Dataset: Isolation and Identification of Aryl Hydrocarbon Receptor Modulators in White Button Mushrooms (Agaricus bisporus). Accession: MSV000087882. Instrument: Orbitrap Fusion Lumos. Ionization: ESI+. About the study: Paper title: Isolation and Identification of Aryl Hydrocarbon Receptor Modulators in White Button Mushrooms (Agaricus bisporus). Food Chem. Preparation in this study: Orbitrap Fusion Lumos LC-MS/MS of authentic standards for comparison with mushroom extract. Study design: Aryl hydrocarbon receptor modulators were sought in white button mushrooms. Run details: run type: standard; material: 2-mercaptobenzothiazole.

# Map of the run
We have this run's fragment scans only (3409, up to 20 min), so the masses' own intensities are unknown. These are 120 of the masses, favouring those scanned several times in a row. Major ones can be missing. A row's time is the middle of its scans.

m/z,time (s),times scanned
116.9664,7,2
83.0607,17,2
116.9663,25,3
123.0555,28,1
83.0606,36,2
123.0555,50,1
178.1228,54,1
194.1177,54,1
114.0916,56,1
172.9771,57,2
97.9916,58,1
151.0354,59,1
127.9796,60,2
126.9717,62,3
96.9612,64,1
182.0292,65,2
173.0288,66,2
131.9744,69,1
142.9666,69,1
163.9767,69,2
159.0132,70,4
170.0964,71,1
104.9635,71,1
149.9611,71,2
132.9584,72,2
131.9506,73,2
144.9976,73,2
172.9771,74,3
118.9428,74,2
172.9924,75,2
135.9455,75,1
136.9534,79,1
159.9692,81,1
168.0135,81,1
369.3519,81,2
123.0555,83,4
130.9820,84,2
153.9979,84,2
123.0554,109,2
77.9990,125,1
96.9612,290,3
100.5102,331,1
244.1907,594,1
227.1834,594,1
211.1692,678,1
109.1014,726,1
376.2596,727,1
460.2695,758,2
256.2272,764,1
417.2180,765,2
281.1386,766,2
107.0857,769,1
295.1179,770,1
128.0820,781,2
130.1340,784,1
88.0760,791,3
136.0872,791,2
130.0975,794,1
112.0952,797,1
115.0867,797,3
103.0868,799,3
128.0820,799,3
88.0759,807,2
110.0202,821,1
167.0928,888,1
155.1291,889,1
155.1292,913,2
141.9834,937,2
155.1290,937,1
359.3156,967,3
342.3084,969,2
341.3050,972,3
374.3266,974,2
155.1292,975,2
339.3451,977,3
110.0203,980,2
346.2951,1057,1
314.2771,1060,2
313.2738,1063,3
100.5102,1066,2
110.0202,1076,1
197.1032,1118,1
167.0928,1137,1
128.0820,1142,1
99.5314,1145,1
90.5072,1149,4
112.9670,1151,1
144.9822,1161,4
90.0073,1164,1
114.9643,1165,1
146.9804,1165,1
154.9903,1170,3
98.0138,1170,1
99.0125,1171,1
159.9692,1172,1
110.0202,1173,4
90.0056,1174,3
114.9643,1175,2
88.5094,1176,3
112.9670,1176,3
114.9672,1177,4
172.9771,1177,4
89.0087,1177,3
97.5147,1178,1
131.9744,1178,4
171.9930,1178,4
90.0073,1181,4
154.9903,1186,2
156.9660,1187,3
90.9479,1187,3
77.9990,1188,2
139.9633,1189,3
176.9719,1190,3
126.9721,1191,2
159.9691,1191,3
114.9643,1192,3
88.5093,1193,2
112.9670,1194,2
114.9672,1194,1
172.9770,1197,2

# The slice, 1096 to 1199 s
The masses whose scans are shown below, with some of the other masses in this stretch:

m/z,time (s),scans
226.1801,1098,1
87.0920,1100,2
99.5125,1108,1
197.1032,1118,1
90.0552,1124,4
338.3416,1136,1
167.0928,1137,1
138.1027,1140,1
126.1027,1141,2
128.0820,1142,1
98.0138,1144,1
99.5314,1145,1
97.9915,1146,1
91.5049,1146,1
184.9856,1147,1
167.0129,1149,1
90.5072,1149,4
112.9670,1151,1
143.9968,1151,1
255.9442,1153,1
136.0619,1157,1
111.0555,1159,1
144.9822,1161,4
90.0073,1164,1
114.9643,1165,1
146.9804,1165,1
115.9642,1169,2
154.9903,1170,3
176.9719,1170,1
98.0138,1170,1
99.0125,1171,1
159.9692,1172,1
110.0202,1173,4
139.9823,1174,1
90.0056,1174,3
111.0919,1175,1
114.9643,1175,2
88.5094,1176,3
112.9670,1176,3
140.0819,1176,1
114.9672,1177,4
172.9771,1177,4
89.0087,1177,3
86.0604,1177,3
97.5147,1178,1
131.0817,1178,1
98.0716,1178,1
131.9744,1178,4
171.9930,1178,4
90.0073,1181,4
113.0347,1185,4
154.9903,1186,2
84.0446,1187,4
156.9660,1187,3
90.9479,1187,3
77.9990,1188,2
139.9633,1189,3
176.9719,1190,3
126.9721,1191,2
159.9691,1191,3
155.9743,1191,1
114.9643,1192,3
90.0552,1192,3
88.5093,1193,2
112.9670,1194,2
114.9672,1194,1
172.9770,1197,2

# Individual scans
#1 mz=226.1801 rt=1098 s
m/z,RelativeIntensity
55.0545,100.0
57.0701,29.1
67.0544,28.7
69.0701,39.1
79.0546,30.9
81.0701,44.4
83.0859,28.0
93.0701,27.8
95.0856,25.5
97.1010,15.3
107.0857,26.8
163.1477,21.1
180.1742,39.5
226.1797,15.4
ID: The ion is C13H24NO2+. Estimated probability 1.00.
Assigned peaks: 55.0545 C4H7+; 57.0701 C4H9+; 67.0544 C5H7+; 69.0701 C5H9+; 79.0546 C6H7+; 81.0701 C6H9+; 83.0859 C6H11+; 93.0701 C7H9+; 95.0856 C7H11+; 97.1010 C7H13+; 107.0857 C8H11+; 163.1477 C12H19+ (loss of CH5NO2); 180.1742 C12H22N+ (loss of CH2O2); 226.1797 precursor

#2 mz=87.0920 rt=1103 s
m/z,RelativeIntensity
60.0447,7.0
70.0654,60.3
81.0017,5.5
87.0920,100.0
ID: Ion C4H11N2+, likely [M+H]+ of C4H10N2; structure open. Estimated probability 0.74.
Assigned peaks: 70.0654 C4H8N+ (loss of NH3); 87.0920 precursor
Possible structures for C4H10N2 [M+H]+ (probability): 3-iminobutan-2-amine, CC(=N)C(C)N, p=24%; but-3-ene-2,2-diamine, C=CC(C)(N)N, p=4%; 2-methylcyclopropane-1,1-diamine, CC1CC1(N)N, p=4%; none of these, p=68%

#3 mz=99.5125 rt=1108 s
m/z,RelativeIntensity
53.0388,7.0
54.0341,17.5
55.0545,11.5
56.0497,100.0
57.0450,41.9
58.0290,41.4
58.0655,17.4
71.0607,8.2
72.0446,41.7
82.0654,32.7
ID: No annotation.

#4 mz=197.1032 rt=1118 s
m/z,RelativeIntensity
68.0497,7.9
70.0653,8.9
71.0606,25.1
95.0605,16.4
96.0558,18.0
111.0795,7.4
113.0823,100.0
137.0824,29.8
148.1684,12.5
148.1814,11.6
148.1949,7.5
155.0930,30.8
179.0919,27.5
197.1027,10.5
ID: Ion C8H13N4O2+, likely [M+H]+ of C8H12N4O2; structure open. Estimated probability 0.95.
Assigned peaks: 68.0497 C4H6N+; 70.0653 C4H8N+; 71.0606 C3H7N2+; 95.0605 C5H7N2+; 96.0558 C4H6N3+; 113.0823 C4H9N4+ (loss of C4H4O2); 137.0824 C6H9N4+ (loss of C2H4O2); 155.0930 C6H11N4O+ (loss of C2H2O); 197.1027 precursor

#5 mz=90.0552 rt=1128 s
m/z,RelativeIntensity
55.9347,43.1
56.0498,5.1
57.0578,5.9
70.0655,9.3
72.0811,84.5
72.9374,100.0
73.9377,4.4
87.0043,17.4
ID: Best ion formula, uncertain: C3H8NO2+. Much of the strong signal is not assigned to this ion.

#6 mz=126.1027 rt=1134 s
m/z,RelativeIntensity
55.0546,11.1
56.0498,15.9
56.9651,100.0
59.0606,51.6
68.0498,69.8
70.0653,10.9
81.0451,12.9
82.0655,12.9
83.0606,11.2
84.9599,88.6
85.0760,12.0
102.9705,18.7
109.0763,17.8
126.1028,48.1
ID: The ion is C6H12N3+. Estimated probability 0.96.
Assigned peaks: 55.0546 C4H7+ (loss of C2H5N3); 56.0498 C3H6N+ (loss of C3H6N2); 59.0606 C2H7N2+ (loss of C4H5N); 68.0498 C4H6N+ (loss of C2H6N2); 70.0653 C4H8N+ (loss of C2H4N2); 81.0451 C4H5N2+ (loss of C2H7N); 82.0655 C5H8N+ (loss of CH4N2); 83.0606 C4H7N2+ (loss of C2H5N); 85.0760 C4H9N2+ (loss of C2H3N); 109.0763 C6H9N2+ (loss of NH3); 126.1028 precursor

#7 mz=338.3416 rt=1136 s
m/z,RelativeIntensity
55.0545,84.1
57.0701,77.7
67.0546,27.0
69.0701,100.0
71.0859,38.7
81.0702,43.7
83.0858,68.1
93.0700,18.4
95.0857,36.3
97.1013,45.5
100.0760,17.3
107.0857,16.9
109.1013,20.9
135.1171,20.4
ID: Ion C22H44NO+, likely [M+H]+ of C22H43NO; structure open. Estimated probability 0.96. Likely class: Fatty Acyls.
Assigned peaks: 55.0545 C4H7+; 57.0701 C4H9+; 67.0546 C5H7+; 69.0701 C5H9+; 71.0859 C5H11+; 81.0702 C6H9+; 83.0858 C6H11+; 93.0700 C7H9+; 95.0857 C7H11+; 97.1013 C7H13+; 100.0760 C5H10NO+; 107.0857 C8H11+; 109.1013 C8H13+; 135.1171 C10H15+

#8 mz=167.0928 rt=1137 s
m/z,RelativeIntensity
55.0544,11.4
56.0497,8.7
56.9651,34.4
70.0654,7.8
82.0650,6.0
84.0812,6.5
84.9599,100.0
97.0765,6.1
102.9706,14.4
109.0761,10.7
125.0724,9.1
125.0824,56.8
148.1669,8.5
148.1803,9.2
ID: Best ion formula, uncertain: C7H11N4O+. This spectrum alone may not be enough to confirm it. Much of the strong signal is not assigned to this ion.

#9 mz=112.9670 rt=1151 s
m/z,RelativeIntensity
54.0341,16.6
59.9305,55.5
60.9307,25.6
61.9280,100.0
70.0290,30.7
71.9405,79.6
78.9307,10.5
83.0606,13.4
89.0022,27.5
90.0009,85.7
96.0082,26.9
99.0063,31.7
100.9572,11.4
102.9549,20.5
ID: Reads as inorganic or metal-containing ion. Estimated probability 0.80.

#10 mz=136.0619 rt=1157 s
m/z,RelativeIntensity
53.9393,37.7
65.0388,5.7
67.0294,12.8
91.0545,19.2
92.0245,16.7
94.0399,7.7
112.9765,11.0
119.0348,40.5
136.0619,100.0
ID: Losses from the precursor: NH3 to 119.0348. Fragments with one fitting formula: 94.0399 C4H4N3+, 92.0245 C4H2N3+, 91.0545 C7H7+, 67.0294 C3H3N2+, 65.0388 C5H5+.

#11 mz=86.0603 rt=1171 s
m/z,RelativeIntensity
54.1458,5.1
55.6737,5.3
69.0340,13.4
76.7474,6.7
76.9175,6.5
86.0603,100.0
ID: The ion is C4H8NO+. This scan alone may not settle the call.

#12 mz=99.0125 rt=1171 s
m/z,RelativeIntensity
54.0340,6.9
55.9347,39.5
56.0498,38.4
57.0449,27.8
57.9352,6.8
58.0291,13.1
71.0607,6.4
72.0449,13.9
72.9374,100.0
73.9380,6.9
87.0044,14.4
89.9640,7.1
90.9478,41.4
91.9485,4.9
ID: Fragments with one fitting formula: 54.0340 C3H4N+.

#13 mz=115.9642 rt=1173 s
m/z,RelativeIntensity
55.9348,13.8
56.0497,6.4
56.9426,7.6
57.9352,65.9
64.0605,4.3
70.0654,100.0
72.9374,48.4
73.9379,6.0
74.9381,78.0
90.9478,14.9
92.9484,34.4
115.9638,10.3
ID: Reads as nickel adduct ion (NiC2H4NO+). This scan alone may not settle the call. Estimated probability 0.85.

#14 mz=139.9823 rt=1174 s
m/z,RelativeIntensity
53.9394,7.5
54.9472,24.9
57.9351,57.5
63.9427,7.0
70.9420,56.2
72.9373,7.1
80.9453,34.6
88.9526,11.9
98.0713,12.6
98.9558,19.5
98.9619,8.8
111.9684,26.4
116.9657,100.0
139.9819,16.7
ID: Reads as inorganic or metal-containing ion. Estimated probability 0.80.

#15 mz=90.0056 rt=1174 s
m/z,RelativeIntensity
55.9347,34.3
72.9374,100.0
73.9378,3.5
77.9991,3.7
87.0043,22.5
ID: Reads as inorganic or metal-containing ion. Estimated probability 0.80.

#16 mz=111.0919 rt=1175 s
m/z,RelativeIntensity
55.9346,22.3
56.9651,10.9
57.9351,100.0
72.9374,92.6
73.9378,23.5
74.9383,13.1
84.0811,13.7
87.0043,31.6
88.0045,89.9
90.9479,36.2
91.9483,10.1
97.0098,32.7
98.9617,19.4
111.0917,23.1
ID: Best ion formula, uncertain: C6H11N2+. This spectrum alone may not be enough to confirm it. Much of the strong signal is not assigned to this ion.

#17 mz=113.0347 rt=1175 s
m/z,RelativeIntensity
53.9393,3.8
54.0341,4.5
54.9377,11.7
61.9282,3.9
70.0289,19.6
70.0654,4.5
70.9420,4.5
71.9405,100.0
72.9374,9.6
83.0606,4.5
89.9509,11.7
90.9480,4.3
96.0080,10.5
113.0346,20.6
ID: The ion is C4H5N2O2+. Much of the strong signal is not assigned to this ion.

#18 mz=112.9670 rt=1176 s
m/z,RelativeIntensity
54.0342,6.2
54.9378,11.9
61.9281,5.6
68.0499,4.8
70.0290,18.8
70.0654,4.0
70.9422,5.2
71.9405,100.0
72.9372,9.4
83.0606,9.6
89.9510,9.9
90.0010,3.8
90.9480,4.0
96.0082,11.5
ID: Unassigned.

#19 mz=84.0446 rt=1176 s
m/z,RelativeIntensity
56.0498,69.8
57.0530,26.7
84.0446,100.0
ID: The ion is C4H6NO+. This scan alone may not settle the call. Estimated probability 0.98.
Assigned peaks: 56.0498 C3H6N+ (loss of CO); 84.0446 precursor

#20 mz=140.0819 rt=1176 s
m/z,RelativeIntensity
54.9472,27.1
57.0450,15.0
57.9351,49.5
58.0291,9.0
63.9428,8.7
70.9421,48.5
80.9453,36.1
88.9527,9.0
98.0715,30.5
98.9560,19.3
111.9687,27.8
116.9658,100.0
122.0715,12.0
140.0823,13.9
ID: Best ion formula, uncertain: C6H10N3O+. Much of the strong signal is not assigned to this ion.

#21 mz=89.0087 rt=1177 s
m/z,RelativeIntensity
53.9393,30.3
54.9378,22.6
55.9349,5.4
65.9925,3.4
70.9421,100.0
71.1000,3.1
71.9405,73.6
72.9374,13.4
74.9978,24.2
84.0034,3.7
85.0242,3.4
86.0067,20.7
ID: Reads as inorganic or metal-containing ion. Estimated probability 0.80.

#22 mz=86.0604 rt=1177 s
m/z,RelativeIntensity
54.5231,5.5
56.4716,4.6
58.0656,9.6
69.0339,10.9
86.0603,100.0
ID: The ion is C4H8NO+. Estimated probability 1.00.
Assigned peaks: 58.0656 C3H8N+ (loss of CO); 69.0339 C4H5O+ (loss of NH3); 86.0603 precursor

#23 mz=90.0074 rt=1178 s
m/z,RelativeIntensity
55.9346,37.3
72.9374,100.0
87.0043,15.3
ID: Reads as inorganic or metal-containing ion. Estimated probability 0.80.

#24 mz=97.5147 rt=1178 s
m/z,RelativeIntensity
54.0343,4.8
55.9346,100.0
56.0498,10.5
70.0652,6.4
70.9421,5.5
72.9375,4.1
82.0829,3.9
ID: No confident match or formula.

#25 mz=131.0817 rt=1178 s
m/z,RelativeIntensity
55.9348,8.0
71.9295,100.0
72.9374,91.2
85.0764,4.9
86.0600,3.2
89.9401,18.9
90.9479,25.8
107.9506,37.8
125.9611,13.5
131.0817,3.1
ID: Reads as inorganic or metal-containing ion. Estimated probability 0.80.

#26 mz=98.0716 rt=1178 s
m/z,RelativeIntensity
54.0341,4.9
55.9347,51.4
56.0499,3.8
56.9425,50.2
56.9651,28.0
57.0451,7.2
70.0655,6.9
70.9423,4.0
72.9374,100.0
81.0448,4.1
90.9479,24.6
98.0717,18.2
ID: Best ion formula, uncertain: C4H8N3+. This spectrum alone may not be enough to confirm it. Much of the strong signal is not assigned to this ion.

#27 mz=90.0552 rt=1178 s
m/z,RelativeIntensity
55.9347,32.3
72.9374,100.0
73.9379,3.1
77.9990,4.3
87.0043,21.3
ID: Best ion formula, uncertain: C3H8NO2+. Much of the strong signal is not assigned to this ion.

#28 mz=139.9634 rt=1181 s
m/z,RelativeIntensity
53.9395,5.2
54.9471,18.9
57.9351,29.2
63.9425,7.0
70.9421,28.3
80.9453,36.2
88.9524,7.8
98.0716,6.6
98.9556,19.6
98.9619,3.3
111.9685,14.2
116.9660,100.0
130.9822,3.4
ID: Reads as inorganic or metal-containing ion. Estimated probability 0.80.

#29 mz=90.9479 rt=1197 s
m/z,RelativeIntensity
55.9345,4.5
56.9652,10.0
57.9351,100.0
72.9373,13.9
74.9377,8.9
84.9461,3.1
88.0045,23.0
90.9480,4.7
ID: Reads as inorganic or metal-containing ion. Estimated probability 0.80.

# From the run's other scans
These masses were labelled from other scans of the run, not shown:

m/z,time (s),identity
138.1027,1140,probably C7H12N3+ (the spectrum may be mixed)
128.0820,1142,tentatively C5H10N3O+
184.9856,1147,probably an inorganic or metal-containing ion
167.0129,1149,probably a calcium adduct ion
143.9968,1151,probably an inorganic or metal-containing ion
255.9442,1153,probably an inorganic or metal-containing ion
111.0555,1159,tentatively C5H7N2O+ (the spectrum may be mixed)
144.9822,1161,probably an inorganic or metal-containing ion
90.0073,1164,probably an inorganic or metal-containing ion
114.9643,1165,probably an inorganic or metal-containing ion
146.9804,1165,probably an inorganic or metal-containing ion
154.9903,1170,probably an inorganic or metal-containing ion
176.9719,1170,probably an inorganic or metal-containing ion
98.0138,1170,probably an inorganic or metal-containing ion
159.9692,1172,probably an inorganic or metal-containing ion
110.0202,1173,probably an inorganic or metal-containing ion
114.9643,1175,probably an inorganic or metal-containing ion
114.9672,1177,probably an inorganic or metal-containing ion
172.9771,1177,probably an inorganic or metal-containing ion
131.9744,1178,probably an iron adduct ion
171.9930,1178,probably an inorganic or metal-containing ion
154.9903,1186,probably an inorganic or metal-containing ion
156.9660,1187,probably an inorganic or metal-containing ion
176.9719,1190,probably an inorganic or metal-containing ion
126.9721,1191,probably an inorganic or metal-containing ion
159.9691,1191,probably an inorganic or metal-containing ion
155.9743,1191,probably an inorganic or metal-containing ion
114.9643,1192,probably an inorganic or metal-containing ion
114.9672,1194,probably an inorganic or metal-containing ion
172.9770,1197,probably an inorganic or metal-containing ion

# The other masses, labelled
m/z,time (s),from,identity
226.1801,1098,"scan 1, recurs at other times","C13H24NO2+ (perhaps background, or a peak's tail)"
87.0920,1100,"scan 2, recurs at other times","probably C4H10N2 [M+H]+ (perhaps background, or a peak's tail)"
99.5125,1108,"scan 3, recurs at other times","unknown (perhaps background, or a peak's tail)"
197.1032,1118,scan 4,probably C8H12N4O2 [M+H]+
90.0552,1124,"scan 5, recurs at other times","tentatively C3H8NO2+ (the spectrum may be mixed) (perhaps background, or a peak's tail)"
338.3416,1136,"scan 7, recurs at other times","probably C22H43NO [M+H]+ (perhaps background, or a peak's tail)"
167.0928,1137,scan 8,tentatively C7H11N4O+ (the spectrum may be mixed)
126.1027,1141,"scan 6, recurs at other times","C6H12N3+ (perhaps background, or a peak's tail)"
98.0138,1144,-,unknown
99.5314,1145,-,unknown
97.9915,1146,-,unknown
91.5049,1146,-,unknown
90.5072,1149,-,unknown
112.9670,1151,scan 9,probably an inorganic or metal-containing ion
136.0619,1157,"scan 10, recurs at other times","unknown (perhaps background, or a peak's tail)"
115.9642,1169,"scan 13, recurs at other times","probably a nickel adduct ion (perhaps background, or a peak's tail)"
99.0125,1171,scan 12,unknown
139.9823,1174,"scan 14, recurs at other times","probably an inorganic or metal-containing ion (perhaps background, or a peak's tail)"
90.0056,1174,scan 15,probably an inorganic or metal-containing ion
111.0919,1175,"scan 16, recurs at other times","tentatively C6H11N2+ (the spectrum may be mixed) (perhaps background, or a peak's tail)"
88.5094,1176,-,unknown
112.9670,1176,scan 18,unknown
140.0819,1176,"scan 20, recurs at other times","tentatively C6H10N3O+ (the spectrum may be mixed) (perhaps background, or a peak's tail)"
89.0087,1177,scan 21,probably an inorganic or metal-containing ion
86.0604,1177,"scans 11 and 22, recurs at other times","probably C4H8NO+ (perhaps background, or a peak's tail)"
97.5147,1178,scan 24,unknown
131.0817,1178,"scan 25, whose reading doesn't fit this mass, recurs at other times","unknown (perhaps background, or a peak's tail)"
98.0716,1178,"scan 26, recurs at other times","tentatively C4H8N3+ (the spectrum may be mixed) (perhaps background, or a peak's tail)"
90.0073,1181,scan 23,probably an inorganic or metal-containing ion
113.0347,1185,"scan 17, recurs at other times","probably C4H5N2O2+ (the spectrum may be mixed) (perhaps background, or a peak's tail)"
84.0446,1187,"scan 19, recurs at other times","probably C4H6NO+ (perhaps background, or a peak's tail)"
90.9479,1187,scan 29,probably an inorganic or metal-containing ion
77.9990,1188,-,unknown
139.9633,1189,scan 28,probably an inorganic or metal-containing ion
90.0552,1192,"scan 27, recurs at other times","tentatively C3H8NO2+ (the spectrum may be mixed) (perhaps background, or a peak's tail)"
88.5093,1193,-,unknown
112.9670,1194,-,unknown